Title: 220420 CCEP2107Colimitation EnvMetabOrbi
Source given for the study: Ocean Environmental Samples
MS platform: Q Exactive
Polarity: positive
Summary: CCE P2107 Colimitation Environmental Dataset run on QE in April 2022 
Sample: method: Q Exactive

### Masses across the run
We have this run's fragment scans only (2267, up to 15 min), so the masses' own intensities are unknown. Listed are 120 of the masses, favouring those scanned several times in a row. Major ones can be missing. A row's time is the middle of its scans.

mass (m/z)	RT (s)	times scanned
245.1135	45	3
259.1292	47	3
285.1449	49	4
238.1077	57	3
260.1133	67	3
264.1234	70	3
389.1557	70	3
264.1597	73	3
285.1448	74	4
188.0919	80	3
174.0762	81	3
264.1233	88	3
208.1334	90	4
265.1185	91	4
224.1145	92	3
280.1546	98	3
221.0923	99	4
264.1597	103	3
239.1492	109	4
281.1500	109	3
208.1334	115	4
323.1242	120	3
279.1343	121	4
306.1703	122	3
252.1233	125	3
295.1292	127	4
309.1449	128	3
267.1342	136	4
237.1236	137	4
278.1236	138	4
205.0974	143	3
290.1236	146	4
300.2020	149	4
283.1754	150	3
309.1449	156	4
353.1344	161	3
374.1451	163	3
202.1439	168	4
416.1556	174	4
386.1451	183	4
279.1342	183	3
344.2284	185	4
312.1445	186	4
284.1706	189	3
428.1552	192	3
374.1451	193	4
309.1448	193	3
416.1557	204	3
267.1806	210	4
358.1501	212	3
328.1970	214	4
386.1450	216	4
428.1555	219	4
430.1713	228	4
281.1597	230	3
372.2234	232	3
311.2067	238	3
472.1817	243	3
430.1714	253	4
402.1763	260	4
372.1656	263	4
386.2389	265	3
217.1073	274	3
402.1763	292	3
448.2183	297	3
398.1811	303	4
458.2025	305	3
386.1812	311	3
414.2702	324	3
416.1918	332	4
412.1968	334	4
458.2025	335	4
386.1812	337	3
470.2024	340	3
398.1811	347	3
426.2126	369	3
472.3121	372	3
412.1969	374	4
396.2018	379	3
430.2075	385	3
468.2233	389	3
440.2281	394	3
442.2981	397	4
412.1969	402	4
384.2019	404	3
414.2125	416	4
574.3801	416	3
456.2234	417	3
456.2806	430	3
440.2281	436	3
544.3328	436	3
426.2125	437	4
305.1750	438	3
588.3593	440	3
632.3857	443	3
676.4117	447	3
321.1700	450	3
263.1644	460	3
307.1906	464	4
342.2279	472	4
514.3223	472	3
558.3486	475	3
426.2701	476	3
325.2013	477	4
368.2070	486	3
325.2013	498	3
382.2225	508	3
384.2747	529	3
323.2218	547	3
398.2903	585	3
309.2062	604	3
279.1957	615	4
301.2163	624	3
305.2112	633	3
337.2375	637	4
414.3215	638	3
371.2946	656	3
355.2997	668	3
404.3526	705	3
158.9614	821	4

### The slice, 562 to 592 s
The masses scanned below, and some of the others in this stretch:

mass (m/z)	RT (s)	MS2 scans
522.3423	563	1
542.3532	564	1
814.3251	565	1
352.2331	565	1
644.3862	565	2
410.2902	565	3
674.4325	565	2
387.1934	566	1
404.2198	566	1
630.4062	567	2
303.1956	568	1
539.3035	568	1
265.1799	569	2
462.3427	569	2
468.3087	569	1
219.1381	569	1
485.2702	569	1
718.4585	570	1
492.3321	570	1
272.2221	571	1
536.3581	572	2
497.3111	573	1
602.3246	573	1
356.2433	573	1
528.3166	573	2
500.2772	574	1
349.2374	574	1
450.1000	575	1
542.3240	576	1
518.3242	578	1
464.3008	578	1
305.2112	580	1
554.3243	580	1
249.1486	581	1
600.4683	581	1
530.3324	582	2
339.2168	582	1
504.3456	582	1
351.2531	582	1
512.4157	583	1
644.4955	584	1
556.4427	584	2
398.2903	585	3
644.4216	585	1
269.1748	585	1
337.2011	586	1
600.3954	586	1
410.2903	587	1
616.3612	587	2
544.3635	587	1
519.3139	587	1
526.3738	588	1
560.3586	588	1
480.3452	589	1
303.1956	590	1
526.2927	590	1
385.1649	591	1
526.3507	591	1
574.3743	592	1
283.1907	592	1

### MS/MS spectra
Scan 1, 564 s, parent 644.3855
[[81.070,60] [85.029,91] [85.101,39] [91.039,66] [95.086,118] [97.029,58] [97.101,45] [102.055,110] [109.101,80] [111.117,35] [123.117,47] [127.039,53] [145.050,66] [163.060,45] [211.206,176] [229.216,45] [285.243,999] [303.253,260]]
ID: Best ion formula, uncertain: C29H58NO14+.
Fragment ions: 303.253 C17H35O4+ | 285.243 C17H33O3+ | 229.216 C14H29O2+ | 211.206 C14H27O+ | 163.060 C6H11O5+ | 145.050 C6H9O4+ | 127.039 C6H7O3+ | 123.117 C9H15+ | 109.101 C8H13+ | 97.101 C7H13+ | 97.029 C5H5O2+ | 95.086 C7H11+ | 91.039 C3H7O3+ | 85.029 C4H5O2+ | 81.070 C6H9+

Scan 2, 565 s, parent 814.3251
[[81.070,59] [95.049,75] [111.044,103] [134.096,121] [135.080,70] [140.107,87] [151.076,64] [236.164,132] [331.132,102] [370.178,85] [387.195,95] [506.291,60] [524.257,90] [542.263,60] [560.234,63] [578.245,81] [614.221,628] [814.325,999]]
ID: By mass alone: 151.076 C9H11O2+, 140.107 C8H14NO+, 135.080 C9H11O+, 134.096 C9H12N+, 111.044 C6H7O2+, 95.049 C6H7O+, 81.070 C6H9+.

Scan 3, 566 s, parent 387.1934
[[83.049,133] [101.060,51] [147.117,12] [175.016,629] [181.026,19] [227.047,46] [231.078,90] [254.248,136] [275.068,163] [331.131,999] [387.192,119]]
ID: Ion C21H27N2O5+, likely [M+H]+ of C21H26N2O5; structure open.

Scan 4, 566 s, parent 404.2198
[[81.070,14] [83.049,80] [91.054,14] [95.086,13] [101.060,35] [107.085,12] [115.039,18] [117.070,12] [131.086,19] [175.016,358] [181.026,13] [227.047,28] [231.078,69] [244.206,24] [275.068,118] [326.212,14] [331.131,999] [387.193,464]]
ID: Elutes with scan 3, and the two masses fit one molecule, C21H26N2O5, as [M+H]+ there and [M+NH4]+ here. Without that clue: Likely metal adduct ion. Confidence 0.57.

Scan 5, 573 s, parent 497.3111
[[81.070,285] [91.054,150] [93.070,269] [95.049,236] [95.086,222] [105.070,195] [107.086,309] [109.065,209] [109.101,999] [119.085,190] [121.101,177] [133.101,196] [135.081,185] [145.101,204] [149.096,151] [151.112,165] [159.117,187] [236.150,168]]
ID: The ion is C27H45O8+. Confidence 0.98.
Fragment ions: 159.117 C12H15+ | 151.112 C10H15O+ | 149.096 C10H13O+ | 145.101 C11H13+ | 135.081 C9H11O+ | 133.101 C10H13+ | 121.101 C9H13+ | 119.085 C9H11+ | 109.101 C8H13+ | 109.065 C7H9O+ | 107.086 C8H11+ | 105.070 C8H9+ | 95.086 C7H11+ | 95.049 C6H7O+ | 93.070 C7H9+ | 91.054 C7H7+ | 81.070 C6H9+

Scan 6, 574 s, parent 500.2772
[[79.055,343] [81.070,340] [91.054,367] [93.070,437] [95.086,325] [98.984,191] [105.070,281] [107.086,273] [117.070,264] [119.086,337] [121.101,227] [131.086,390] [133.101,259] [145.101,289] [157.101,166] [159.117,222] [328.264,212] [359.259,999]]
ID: LPE 20:5, C25H42NO7P, [M+H]+; lysophosphatidylethanolamine by its class-specific fragments.
Fragment ions: 359.259 C23H35O3+ (C2H8NO4P lost) | 328.264 C22H34NO+ (C3H9O6P lost) | 159.117 C12H15+ | 157.101 C12H13+ | 145.101 C11H13+ | 133.101 C10H13+ | 131.086 C10H11+ | 121.101 C9H13+ | 119.086 C9H11+ | 117.070 C9H9+ | 107.086 C8H11+ | 105.070 C8H9+ | 98.984 H4O4P+ | 95.086 C7H11+ | 93.070 C7H9+ | 91.054 C7H7+ | 81.070 C6H9+ | 79.055 C6H7+

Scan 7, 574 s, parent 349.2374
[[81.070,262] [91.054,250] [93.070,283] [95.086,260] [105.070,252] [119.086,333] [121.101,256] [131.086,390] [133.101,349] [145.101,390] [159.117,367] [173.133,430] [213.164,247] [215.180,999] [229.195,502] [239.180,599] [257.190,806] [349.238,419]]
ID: The ion is C21H33O4+. Confidence 1.00.
Fragment ions: 349.238 precursor | 257.190 C18H25O+ (C3H8O3 lost) | 239.180 C18H23+ | 229.195 C17H25+ (C4H8O4 lost) | 215.180 C16H23+ (C5H10O4 lost) | 213.164 C16H21+ (C5H12O4 lost) | 173.133 C13H17+ (C8H16O4 lost) | 159.117 C12H15+ (C9H18O4 lost) | 145.101 C11H13+ | 133.101 C10H13+ | 131.086 C10H11+ | 121.101 C9H13+ | 119.086 C9H11+ | 105.070 C8H9+ | 95.086 C7H11+ | 93.070 C7H9+ | 91.054 C7H7+ | 81.070 C6H9+

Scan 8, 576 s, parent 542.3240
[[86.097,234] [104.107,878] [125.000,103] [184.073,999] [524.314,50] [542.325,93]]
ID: Fragments are those of a lysophosphatidylcholine. Mass fits LPC 20:5, C28H48NO7P, as [M+H]+.
Fragment ions: 542.325 precursor | 524.314 C28H47NO6P+ (H2O lost) | 184.073 C5H15NO4P+ | 125.000 C2H6O4P+ | 104.107 C5H14NO+ | 86.097 C5H12N+

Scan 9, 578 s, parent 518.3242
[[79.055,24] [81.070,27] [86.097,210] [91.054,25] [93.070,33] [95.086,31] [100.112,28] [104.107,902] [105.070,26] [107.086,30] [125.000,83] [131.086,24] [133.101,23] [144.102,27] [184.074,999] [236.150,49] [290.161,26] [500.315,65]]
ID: Level 3: LPC 18:3 | C26H48NO7P | [M+H]+.
Fragment ions: 500.315 C26H47NO6P+ (H2O lost) | 184.074 C5H15NO4P+ | 125.000 C2H6O4P+ | 104.107 C5H14NO+ | 86.097 C5H12N+

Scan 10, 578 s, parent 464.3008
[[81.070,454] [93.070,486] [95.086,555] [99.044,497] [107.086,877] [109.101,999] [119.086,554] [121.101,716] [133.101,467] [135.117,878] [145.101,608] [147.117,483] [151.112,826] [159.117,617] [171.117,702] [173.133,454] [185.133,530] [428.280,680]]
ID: The ion is C26H42NO6+. Confidence 1.00.
Fragment ions: 428.280 C26H38NO4+ (2 H2O lost) | 185.133 C14H17+ | 173.133 C13H17+ | 171.117 C13H15+ | 159.117 C12H15+ | 151.112 C10H15O+ | 147.117 C11H15+ | 145.101 C11H13+ | 135.117 C10H15+ | 133.101 C10H13+ | 121.101 C9H13+ | 119.086 C9H11+ | 109.101 C8H13+ | 107.086 C8H11+ | 99.044 C5H7O2+ | 95.086 C7H11+ | 93.070 C7H9+ | 81.070 C6H9+

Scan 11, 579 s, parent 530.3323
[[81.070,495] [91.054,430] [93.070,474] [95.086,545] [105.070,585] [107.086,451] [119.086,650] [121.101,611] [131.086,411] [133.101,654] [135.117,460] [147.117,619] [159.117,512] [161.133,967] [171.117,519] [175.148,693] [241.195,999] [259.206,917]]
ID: Ion C27H48NO9+, likely [M+NH4]+ of C27H44O9; structure open. Confidence 0.97.
Fragment ions: 259.206 C18H27O+ | 241.195 C18H25+ | 175.148 C13H19+ | 171.117 C13H15+ | 161.133 C12H17+ | 159.117 C12H15+ | 147.117 C11H15+ | 135.117 C10H15+ | 133.101 C10H13+ | 131.086 C10H11+ | 121.101 C9H13+ | 119.086 C9H11+ | 107.086 C8H11+ | 105.070 C8H9+ | 95.086 C7H11+ | 93.070 C7H9+ | 91.054 C7H7+ | 81.070 C6H9+

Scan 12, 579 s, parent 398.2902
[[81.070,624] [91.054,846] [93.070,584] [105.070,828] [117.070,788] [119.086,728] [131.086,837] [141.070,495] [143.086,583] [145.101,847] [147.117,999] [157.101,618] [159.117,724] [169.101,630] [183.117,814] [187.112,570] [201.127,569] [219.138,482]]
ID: Ion C22H40NO5+, likely [M+NH4]+ of C22H36O5; structure open. Confidence 0.96.
Fragment ions: 201.127 C14H17O+ | 187.112 C13H15O+ | 183.117 C14H15+ | 169.101 C13H13+ | 159.117 C12H15+ | 157.101 C12H13+ | 147.117 C11H15+ | 145.101 C11H13+ | 143.086 C11H11+ | 141.070 C11H9+ | 131.086 C10H11+ | 119.086 C9H11+ | 117.070 C9H9+ | 105.070 C8H9+ | 93.070 C7H9+ | 91.054 C7H7+ | 81.070 C6H9+

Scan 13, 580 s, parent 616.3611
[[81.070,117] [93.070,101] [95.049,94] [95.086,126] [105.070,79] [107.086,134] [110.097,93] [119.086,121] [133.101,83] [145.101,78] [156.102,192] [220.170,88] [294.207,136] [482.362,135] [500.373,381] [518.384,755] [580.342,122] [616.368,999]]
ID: Neutral losses: H3PO4 to 518.384. Formula candidates: C31H55NO9P+, score 0.87. If right, neutral C31H54NO9P, [M+H]+. If C31H55NO9P+: fragment formulas: 580.342 C31H51NO7P+, 518.384 C31H52NO5+, 294.207 C17H28NO3+, 220.170 C14H22NO+, 156.102 C8H14NO2+, 145.101 C11H13+, 133.101 C10H13+, 119.086 C9H11+, 110.097 C7H12N+, 107.086 C8H11+, 105.070 C8H9+, 95.086 C7H11+, 95.049 C6H7O+, 93.070 C7H9+, 81.070 C6H9+.

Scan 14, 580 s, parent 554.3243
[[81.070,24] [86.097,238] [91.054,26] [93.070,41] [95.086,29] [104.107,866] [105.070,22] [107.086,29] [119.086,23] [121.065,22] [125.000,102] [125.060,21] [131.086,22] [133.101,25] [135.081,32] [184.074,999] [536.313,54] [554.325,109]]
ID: LPC 21:6, C29H48NO7P, [M+H]+; lysophosphatidylcholine by its class-specific fragments.
Fragment ions: 554.325 precursor | 536.313 C29H47NO6P+ (H2O lost) | 184.074 C5H15NO4P+ | 125.000 C2H6O4P+ | 104.107 C5H14NO+ | 93.070 C7H9+ | 86.097 C5H12N+

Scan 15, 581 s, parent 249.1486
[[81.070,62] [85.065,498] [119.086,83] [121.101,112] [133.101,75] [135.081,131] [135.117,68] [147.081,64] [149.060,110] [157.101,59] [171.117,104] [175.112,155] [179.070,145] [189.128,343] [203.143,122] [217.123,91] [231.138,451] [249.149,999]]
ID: Ion C15H21O3+, likely [M+H]+ of C15H20O3; structure open. Confidence 0.88.
Fragment ions: 249.149 precursor | 231.138 C15H19O2+ (H2O lost) | 217.123 C14H17O2+ (CH4O lost) | 203.143 C14H19O+ (CH2O2 lost) | 189.128 C13H17O+ (C2H4O2 lost) | 179.070 C10H11O3+ (C5H10 lost) | 175.112 C12H15O+ (C3H6O2 lost) | 171.117 C13H15+ (C2H6O3 lost) | 157.101 C12H13+ (C3H8O3 lost) | 149.060 C9H9O2+ (C6H12O lost) | 147.081 C10H11O+ (C5H10O2 lost) | 135.117 C10H15+ (C5H6O3 lost) | 135.081 C9H11O+ (C6H10O2 lost) | 133.101 C10H13+ (C5H8O3 lost) | 121.101 C9H13+ (C6H8O3 lost) | 119.086 C9H11+ (C6H10O3 lost) | 85.065 C5H9O+ (C10H12O2 lost) | 81.070 C6H9+ (C9H12O3 lost)

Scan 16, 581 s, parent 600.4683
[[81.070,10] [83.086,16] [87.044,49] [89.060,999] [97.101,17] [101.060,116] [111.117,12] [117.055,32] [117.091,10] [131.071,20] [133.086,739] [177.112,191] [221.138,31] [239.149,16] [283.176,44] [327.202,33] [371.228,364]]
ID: [M+NH4]+ of C30H62O10; probably Polidocanol, CCCCCCCCCCCCOCCOCCOCCOCCOCCOCCOCCOCCOCCO or a near isomer. Confidence 0.84. Class: Organooxygen compounds.
Fragment ions: 371.228 C16H35O9+ | 283.176 C12H27O7+ | 177.112 C8H17O4+ | 133.086 C6H13O3+ | 101.060 C5H9O2+ | 89.060 C4H9O2+ | 87.044 C4H7O2+

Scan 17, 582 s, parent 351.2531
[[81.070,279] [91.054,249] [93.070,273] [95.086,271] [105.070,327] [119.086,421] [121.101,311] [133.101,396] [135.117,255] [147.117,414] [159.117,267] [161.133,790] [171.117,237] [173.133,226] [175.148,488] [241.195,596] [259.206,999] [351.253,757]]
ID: The ion is C21H35O4+. Confidence 1.00.
Fragment ions: 351.253 precursor | 259.206 C18H27O+ (C3H8O3 lost) | 241.195 C18H25+ | 175.148 C13H19+ (C8H16O4 lost) | 173.133 C13H17+ (C8H18O4 lost) | 171.117 C13H15+ | 161.133 C12H17+ (C9H18O4 lost) | 159.117 C12H15+ (C9H20O4 lost) | 147.117 C11H15+ | 135.117 C10H15+ | 133.101 C10H13+ | 121.101 C9H13+ | 119.086 C9H11+ | 105.070 C8H9+ | 95.086 C7H11+ | 93.070 C7H9+ | 91.054 C7H7+ | 81.070 C6H9+

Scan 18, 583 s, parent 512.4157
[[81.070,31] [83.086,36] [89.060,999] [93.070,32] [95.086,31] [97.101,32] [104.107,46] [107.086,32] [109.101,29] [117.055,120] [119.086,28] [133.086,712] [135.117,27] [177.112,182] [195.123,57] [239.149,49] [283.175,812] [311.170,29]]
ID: Ion C26H58NO8+, likely [M+NH4]+ of C26H54O8; structure open. Confidence 0.79.
Fragment ions: 283.175 C12H27O7+ | 239.149 C10H23O6+ | 195.123 C8H19O5+ | 177.112 C8H17O4+ | 133.086 C6H13O3+ | 117.055 C5H9O3+ | 89.060 C4H9O2+
Candidates for C26H54O8 [M+NH4]+, with the chance of each: CCCCCCCCCCCCC(O)COCCOCCOCCOCCOCCOCCO 5% | Dodecylheptaglycol, CCCCCCCCCCCCOCCOCCOCCOCCOCCOCCOCCO 5% | other 90%

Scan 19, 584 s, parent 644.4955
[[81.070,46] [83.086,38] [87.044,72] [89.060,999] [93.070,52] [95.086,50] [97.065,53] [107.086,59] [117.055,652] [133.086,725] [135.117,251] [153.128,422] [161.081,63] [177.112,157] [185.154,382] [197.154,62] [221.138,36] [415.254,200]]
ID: Ion C32H70NO11+, likely [M+NH4]+ of C32H66O11; structure open. Confidence 0.74.
Fragment ions: 415.254 C18H39O10+ | 197.154 C12H21O2+ | 185.154 C11H21O2+ | 177.112 C8H17O4+ | 161.081 C7H13O4+ | 153.128 C10H17O+ | 135.117 C10H15+ | 133.086 C6H13O3+ | 117.055 C5H9O3+ | 107.086 C8H11+ | 97.065 C6H9O+ | 95.086 C7H11+ | 93.070 C7H9+ | 89.060 C4H9O2+ | 87.044 C4H7O2+ | 81.070 C6H9+
Candidates for C32H66O11 [M+NH4]+, with the chance of each: CCCCCCCCCCCCOCCOCCOCCOCCOCCOCCOCCOCCOCCOCCO 38% | other 62%

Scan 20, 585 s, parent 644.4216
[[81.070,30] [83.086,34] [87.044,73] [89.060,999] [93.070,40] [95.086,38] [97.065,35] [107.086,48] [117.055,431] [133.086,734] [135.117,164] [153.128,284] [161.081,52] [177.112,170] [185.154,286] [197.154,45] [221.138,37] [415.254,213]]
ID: Best ion formula, uncertain: C30H62NO13+. Confidence 0.58.
Fragment ions: 415.254 C18H39O10+ | 197.154 C12H21O2+ | 185.154 C11H21O2+ | 177.112 C8H17O4+ | 161.081 C7H13O4+ | 153.128 C10H17O+ | 135.117 C10H15+ | 133.086 C6H13O3+ | 117.055 C5H9O3+ | 107.086 C8H11+ | 89.060 C4H9O2+ | 87.044 C4H7O2+

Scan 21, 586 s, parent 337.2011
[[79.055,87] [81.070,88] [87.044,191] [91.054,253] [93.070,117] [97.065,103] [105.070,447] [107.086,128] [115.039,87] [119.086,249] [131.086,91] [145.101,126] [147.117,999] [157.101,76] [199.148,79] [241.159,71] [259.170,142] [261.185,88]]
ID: Ion C19H29O5+, likely [M+H]+ of C19H28O5; structure open. Confidence 0.72.
Fragment ions: 261.185 C17H25O2+ (C2H4O3 lost) | 259.170 C17H23O2+ (C2H6O3 lost) | 241.159 C17H21O+ | 199.148 C15H19+ (C4H10O5 lost) | 157.101 C12H13+ (C7H16O5 lost) | 147.117 C11H15+ (C8H14O5 lost) | 145.101 C11H13+ (C8H16O5 lost) | 131.086 C10H11+ | 119.086 C9H11+ | 115.039 C5H7O3+ | 107.086 C8H11+ | 105.070 C8H9+ | 97.065 C6H9O+ | 93.070 C7H9+ | 91.054 C7H7+ | 87.044 C4H7O2+ | 81.070 C6H9+ | 79.055 C6H7+

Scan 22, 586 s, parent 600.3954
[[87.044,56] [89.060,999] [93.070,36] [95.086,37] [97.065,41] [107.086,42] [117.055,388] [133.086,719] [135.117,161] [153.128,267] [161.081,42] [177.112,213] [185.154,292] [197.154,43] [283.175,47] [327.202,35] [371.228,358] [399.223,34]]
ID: Ion C28H58NO12+, likely [M+NH4]+ of C28H54O12; structure open. This scan alone may not settle the call. Confidence 0.85.
Fragment ions: 371.228 C16H35O9+ | 283.175 C12H27O7+ | 197.154 C12H21O2+ | 185.154 C11H21O2+ | 177.112 C8H17O4+ | 161.081 C7H13O4+ | 153.128 C10H17O+ | 135.117 C10H15+ | 133.086 C6H13O3+ | 117.055 C5H9O3+ | 107.086 C8H11+ | 97.065 C6H9O+ | 89.060 C4H9O2+ | 87.044 C4H7O2+

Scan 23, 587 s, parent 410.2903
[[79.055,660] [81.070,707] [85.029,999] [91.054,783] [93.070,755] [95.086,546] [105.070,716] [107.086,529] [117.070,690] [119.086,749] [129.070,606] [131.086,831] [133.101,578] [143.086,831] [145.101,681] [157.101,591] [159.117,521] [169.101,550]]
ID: The ion is C23H40NO5+. Confidence 1.00.
Fragment ions: 169.101 C13H13+ | 159.117 C12H15+ | 157.101 C12H13+ | 145.101 C11H13+ | 143.086 C11H11+ | 133.101 C10H13+ | 131.086 C10H11+ | 129.070 C10H9+ | 119.086 C9H11+ | 117.070 C9H9+ | 107.086 C8H11+ | 105.070 C8H9+ | 95.086 C7H11+ | 93.070 C7H9+ | 91.054 C7H7+ | 85.029 C4H5O2+ | 81.070 C6H9+ | 79.055 C6H7+

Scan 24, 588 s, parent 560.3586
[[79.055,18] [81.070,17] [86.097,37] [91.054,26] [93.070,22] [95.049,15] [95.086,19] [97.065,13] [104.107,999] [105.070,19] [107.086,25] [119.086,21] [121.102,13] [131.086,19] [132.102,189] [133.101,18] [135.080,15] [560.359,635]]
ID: By mass alone: 132.102 C6H14NO2+, 104.107 C5H14NO+. Formula candidates: C32H50NO7+, score 0.89.

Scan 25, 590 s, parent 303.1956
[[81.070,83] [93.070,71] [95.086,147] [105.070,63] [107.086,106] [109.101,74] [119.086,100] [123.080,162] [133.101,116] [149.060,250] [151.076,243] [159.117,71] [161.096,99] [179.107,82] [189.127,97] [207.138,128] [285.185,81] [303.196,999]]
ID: The ion is C19H27O3+. Confidence 1.00.
Fragment ions: 303.196 precursor | 285.185 C19H25O2+ (H2O lost) | 207.138 C13H19O2+ (C6H8O lost) | 189.127 C13H17O+ (C6H10O2 lost) | 179.107 C11H15O2+ (C8H12O lost) | 161.096 C11H13O+ (C8H14O2 lost) | 159.117 C12H15+ (C7H12O3 lost) | 151.076 C9H11O2+ (C10H16O lost) | 149.060 C9H9O2+ (C10H18O lost) | 133.101 C10H13+ (C9H14O3 lost) | 123.080 C8H11O+ (C11H16O2 lost) | 119.086 C9H11+ (C10H16O3 lost) | 109.101 C8H13+ (C11H14O3 lost) | 107.086 C8H11+ (C11H16O3 lost) | 105.070 C8H9+ (C11H18O3 lost) | 95.086 C7H11+ | 93.070 C7H9+ | 81.070 C6H9+

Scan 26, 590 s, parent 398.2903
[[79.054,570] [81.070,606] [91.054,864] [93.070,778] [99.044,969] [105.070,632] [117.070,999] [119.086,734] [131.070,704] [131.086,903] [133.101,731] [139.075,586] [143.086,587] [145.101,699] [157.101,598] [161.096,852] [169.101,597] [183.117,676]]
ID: The ion is C22H40NO5+. Confidence 1.00.
Fragment ions: 183.117 C14H15+ | 169.101 C13H13+ | 161.096 C11H13O+ | 157.101 C12H13+ | 145.101 C11H13+ | 143.086 C11H11+ | 139.075 C8H11O2+ | 133.101 C10H13+ | 131.086 C10H11+ | 131.070 C6H11O3+ | 119.086 C9H11+ | 117.070 C9H9+ | 105.070 C8H9+ | 99.044 C5H7O2+ | 93.070 C7H9+ | 91.054 C7H7+ | 81.070 C6H9+ | 79.054 C6H7+

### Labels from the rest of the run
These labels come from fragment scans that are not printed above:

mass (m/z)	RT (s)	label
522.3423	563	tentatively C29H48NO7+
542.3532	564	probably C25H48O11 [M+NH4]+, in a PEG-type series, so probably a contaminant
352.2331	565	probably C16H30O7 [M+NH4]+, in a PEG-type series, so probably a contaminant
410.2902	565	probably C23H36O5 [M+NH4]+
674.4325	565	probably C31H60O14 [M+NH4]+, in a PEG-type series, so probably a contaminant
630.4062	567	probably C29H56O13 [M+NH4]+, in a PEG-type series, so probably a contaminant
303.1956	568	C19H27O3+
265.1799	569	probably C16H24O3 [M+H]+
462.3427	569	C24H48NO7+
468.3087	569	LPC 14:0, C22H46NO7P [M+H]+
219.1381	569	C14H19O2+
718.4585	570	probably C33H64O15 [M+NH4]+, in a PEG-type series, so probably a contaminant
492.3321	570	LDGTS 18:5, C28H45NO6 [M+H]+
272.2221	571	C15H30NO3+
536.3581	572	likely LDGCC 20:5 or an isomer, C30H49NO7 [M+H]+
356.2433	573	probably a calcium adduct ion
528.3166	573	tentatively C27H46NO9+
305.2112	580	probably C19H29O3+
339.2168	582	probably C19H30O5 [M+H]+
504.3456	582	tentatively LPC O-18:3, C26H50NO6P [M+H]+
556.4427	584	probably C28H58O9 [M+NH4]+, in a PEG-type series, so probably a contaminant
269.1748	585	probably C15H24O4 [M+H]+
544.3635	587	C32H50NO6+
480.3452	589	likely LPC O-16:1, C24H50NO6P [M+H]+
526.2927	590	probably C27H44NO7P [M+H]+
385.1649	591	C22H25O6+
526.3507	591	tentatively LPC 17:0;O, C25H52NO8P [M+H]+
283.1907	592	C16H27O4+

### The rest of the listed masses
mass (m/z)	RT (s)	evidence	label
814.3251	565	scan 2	unknown
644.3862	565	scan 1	tentatively C29H58NO14+
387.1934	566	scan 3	probably C21H26N2O5 [M+H]+
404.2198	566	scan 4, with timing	probably [M+NH4]+ of the molecule that gives 387.1934 (C21H26N2O5)
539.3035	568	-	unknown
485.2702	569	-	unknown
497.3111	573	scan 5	C27H45O8+
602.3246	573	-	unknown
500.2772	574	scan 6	LPE 20:5, C25H42NO7P [M+H]+
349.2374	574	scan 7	C21H33O4+
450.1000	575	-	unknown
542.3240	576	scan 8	LPC 20:5, C28H48NO7P [M+H]+
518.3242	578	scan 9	LPC 18:3, C26H48NO7P [M+H]+
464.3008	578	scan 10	C26H42NO6+
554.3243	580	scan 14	LPC 21:6, C29H48NO7P [M+H]+
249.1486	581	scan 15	probably C15H20O3 [M+H]+
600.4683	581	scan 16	likely Polidocanol or an isomer, C30H62O10 [M+NH4]+, usually a lab contaminant
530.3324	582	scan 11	probably C27H44O9 [M+NH4]+
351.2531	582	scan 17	C21H35O4+
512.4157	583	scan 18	probably C26H54O8 [M+NH4]+, in a PEG-type series, so probably a contaminant
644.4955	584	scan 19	probably C32H66O11 [M+NH4]+, in a PEG-type series, so probably a contaminant
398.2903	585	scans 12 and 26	probably C22H36O5 [M+NH4]+
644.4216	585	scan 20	tentatively C30H62NO13+
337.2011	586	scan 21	probably C19H28O5 [M+H]+
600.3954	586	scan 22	probably C28H54O12 [M+NH4]+
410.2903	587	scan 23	C23H40NO5+
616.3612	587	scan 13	unknown
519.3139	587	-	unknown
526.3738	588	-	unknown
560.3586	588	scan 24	unknown
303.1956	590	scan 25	C19H27O3+
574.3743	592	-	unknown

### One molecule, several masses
- At 566 s, 2 masses probably come from one molecule, C21H26N2O5: 387.1934 [M+H]+ and 404.2198 [M+NH4]+.